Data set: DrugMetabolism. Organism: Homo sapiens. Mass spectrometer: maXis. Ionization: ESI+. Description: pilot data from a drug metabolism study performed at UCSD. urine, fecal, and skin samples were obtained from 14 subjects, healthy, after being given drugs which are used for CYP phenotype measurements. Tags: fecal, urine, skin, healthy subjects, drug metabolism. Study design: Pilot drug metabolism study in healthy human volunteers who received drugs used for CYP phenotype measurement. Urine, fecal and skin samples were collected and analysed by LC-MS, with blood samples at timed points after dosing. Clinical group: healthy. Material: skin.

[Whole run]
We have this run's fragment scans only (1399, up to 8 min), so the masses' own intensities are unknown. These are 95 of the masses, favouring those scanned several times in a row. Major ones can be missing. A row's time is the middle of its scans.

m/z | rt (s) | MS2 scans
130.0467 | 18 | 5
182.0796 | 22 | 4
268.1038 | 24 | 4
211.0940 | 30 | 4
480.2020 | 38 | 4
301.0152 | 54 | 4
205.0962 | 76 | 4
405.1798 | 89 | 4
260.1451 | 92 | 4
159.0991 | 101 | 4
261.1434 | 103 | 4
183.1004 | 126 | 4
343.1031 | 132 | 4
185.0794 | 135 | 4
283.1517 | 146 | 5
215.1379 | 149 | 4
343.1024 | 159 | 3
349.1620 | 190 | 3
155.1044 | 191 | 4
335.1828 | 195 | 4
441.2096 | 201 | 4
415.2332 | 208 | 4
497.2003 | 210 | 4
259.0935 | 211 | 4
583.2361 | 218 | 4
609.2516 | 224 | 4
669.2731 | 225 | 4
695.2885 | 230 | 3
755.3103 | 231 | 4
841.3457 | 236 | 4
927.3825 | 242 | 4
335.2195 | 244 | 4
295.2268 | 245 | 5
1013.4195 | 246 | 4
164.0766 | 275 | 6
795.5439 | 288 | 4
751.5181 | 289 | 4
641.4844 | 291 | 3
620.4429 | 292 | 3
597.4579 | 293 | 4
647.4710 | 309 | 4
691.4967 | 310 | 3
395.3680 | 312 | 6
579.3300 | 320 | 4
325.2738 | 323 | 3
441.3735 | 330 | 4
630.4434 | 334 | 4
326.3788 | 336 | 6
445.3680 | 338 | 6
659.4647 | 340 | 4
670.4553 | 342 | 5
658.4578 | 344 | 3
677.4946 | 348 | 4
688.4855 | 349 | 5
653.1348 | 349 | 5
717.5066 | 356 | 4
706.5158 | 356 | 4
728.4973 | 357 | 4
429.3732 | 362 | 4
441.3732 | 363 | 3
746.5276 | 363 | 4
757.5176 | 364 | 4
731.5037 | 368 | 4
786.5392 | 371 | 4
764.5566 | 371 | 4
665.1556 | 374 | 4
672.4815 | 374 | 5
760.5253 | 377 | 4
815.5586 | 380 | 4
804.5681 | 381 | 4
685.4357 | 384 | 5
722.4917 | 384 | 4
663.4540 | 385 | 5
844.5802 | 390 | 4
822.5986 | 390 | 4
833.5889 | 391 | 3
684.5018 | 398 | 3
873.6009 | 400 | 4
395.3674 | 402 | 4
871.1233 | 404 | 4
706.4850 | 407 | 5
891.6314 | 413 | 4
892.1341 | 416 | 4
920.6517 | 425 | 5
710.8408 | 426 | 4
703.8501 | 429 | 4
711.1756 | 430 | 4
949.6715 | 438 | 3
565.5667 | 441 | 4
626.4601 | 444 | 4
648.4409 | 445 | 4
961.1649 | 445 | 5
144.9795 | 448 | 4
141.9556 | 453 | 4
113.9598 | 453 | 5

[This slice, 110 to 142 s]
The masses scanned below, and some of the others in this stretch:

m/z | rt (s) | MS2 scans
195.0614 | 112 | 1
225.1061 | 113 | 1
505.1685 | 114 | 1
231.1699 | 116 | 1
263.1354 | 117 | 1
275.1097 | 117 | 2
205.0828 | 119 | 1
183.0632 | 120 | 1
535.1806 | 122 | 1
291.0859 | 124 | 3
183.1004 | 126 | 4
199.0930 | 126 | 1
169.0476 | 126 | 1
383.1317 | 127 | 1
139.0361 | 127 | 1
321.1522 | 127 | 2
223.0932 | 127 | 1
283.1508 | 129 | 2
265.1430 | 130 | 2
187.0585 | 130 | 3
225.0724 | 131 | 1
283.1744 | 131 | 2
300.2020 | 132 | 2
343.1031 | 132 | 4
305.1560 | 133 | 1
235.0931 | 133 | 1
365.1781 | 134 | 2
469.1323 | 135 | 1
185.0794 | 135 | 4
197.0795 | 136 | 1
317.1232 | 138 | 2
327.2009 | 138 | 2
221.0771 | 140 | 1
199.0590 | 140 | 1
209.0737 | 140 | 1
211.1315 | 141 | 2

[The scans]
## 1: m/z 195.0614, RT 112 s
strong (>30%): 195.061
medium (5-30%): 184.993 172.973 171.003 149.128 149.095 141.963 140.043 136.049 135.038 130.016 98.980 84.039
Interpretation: Best ion formula, uncertain: C8H12NaO4+. This scan alone may not settle the call.

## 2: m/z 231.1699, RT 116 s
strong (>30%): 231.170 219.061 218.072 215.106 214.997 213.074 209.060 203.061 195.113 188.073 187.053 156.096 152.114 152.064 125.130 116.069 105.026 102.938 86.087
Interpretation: Best ion formula, uncertain: C11H23N2O3+. This scan alone may not settle the call. Much of the strong signal is not assigned to this ion.

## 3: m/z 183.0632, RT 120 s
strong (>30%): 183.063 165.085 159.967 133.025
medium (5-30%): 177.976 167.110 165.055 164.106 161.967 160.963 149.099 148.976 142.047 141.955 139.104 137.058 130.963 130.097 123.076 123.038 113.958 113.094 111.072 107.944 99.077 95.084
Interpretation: Best ion formula, uncertain: C9H11O4+. This scan alone may not settle the call. Much of the strong signal is not assigned to this ion.

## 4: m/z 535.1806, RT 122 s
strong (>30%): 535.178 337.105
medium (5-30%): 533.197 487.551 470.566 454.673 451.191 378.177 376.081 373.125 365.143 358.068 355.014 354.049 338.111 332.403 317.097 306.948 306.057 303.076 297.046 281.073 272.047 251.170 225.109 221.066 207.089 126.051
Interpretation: Best ion formula, uncertain: C25H26F3N4O6+. This scan alone may not settle the call.
Peaks: 355.014 C14H6F3N2O6+ | 535.178 precursor

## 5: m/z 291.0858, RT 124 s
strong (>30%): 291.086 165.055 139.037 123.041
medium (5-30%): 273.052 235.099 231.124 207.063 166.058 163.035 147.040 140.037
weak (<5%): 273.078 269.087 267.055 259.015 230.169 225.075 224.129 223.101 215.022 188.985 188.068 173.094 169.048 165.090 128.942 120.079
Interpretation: The ion is C15H15O6+. This scan alone may not settle the call.
Candidates for C15H14O6 [M+H]+, with the chance of each: epicatechin, Oc1cc(O)c2c(c1)OC(c1ccc(O)c(O)c1)C(O)C2 0.32 | 3`,4,4`,5,7-Pentahydroxyflavan, Oc1cc(O)c2c(c1)OC(c1ccc(O)c(O)c1)CC2O 0.04 | other 0.64
Peaks: 139.037 C7H7O3+ | 165.055 C9H9O3+ | 169.048 C8H9O4+ | 207.063 C11H11O4+ loss of C4H4O2 | 291.086 precursor

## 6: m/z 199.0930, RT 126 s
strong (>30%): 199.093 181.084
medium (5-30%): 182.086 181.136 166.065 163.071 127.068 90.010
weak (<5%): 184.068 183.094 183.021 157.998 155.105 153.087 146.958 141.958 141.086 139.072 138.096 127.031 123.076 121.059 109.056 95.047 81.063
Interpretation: Not annotated.

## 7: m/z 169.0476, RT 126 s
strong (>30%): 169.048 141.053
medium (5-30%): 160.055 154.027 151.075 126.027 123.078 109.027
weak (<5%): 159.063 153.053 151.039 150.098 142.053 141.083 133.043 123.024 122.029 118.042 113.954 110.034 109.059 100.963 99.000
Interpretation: The ion is C8H9O4+. This scan alone may not settle the call.

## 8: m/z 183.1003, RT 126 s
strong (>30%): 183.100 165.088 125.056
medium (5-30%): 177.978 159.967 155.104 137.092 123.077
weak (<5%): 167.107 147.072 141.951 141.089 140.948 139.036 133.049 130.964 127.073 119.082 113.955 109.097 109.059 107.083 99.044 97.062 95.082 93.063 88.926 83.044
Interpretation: Best ion formula, uncertain: C10H15O3+.

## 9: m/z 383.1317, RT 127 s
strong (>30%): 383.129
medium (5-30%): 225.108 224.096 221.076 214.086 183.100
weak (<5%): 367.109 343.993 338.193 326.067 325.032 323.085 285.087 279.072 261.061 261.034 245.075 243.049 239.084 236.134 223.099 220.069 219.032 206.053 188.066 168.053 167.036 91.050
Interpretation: Best ion formula, uncertain: C16H24NaO9+. This ion alone may not settle the call.

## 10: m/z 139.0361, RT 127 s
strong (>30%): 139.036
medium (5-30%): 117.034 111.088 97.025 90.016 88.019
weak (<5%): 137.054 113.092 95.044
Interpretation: Best ion formula, uncertain: C5H8NaO3+. This scan alone may not settle the call.

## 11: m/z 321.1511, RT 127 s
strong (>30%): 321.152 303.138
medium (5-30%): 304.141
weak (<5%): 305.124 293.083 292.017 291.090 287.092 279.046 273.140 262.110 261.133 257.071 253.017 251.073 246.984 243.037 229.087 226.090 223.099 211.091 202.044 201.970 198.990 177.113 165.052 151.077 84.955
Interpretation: Losses from the precursor: H2O to 303.138.

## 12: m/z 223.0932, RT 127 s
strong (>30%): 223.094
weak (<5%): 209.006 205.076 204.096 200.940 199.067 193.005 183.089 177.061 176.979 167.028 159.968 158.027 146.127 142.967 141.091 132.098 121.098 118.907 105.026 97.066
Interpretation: Best ion formula, uncertain: C10H16NaO4+. This scan alone may not settle the call.

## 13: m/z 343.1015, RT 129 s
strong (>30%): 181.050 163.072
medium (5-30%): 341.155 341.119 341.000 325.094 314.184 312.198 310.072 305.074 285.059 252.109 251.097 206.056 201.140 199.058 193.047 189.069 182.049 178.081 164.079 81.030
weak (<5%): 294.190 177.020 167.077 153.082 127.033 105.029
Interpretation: The ion is C15H19O9+. This scan alone may not settle the call. Much of the strong signal is not assigned to this ion.

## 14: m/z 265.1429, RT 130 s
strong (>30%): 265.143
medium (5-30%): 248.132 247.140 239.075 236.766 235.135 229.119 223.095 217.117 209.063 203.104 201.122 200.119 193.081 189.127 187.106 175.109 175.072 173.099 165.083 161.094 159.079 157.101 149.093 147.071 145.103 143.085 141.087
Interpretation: The ion is C15H21O4+.

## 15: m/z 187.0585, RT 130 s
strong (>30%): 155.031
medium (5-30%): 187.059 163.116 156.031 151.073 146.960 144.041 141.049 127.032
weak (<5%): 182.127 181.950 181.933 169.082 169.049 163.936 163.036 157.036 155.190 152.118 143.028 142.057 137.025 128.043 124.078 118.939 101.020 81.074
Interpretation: The ion is C8H11O5+. This scan alone may not settle the call. Much of the strong signal is not assigned to this ion.

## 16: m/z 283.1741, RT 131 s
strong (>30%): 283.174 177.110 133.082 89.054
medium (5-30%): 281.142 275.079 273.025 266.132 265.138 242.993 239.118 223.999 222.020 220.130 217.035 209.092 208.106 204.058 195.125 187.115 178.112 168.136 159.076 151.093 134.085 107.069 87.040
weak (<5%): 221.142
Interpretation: Best ion formula, uncertain: C12H27O7+.

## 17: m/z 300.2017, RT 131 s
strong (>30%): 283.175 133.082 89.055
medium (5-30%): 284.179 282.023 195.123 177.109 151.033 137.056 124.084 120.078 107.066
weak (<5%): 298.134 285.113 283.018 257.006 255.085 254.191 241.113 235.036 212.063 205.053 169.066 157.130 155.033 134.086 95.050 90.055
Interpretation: Best ion formula, uncertain: C12H30NO7+. This ion alone may not settle the call.
Peaks: 195.123 C8H19O5+ | 283.175 C12H27O7+ loss of NH3

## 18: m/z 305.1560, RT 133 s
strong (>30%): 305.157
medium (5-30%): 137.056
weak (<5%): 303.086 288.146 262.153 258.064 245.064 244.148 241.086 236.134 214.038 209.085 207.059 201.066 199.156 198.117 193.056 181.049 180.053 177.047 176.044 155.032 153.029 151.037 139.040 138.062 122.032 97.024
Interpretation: Tentatively Hexaethylene glycol, OCCOCCOCCOCCOCCOCCO (C12H26O7, [M+Na]+). This ion alone may not settle the call.

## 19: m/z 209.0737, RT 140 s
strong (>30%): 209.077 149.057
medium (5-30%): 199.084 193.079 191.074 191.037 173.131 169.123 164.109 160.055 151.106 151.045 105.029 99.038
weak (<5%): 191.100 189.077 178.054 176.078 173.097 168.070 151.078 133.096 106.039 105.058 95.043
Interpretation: Losses from the precursor: HCl to 173.097.

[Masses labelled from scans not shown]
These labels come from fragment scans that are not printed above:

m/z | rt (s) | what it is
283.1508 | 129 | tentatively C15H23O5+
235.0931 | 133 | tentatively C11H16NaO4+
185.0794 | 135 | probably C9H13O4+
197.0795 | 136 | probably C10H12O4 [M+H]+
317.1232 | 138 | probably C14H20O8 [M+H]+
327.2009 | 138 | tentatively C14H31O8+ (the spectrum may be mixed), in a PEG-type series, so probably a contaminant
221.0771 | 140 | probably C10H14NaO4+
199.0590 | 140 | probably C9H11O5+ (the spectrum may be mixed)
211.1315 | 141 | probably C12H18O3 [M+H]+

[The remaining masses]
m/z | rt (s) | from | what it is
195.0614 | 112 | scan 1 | tentatively C8H12NaO4+
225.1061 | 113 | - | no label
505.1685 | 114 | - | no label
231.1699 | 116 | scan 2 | tentatively C11H23N2O3+ (the spectrum may be mixed)
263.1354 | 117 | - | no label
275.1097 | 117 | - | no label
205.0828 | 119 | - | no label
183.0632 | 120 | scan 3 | tentatively C9H11O4+ (the spectrum may be mixed)
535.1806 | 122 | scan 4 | tentatively C25H26F3N4O6+
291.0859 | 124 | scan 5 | probably C15H15O6+
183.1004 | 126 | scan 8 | tentatively C10H15O3+
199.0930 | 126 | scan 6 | no label
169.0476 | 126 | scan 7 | probably C8H9O4+
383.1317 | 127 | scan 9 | tentatively C16H24NaO9+
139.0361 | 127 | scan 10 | tentatively C5H8NaO3+
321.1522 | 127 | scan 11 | no label
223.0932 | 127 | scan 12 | tentatively C10H16NaO4+
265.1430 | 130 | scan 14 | probably C15H21O4+
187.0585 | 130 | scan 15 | probably C8H11O5+ (the spectrum may be mixed)
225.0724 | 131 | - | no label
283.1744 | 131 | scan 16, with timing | probably [M+H]+ of the molecule that gives 305.1560 (tentatively Hexaethylene glycol), usually a lab contaminant
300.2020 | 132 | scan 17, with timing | probably [M+NH4]+ of the molecule that gives 305.1560 (tentatively Hexaethylene glycol), usually a lab contaminant
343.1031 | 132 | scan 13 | probably C15H19O9+ (the spectrum may be mixed)
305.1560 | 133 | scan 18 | tentatively Hexaethylene glycol, C12H26O7 [M+Na]+, usually a lab contaminant
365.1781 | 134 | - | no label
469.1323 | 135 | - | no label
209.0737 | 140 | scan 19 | no label

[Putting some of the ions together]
- At 133 s, 3 masses probably come from one molecule, tentatively Hexaethylene glycol (C12H26O7), usually a lab contaminant: 305.1560 [M+Na]+, 283.1744 [M+H]+ and 300.2020 [M+NH4]+.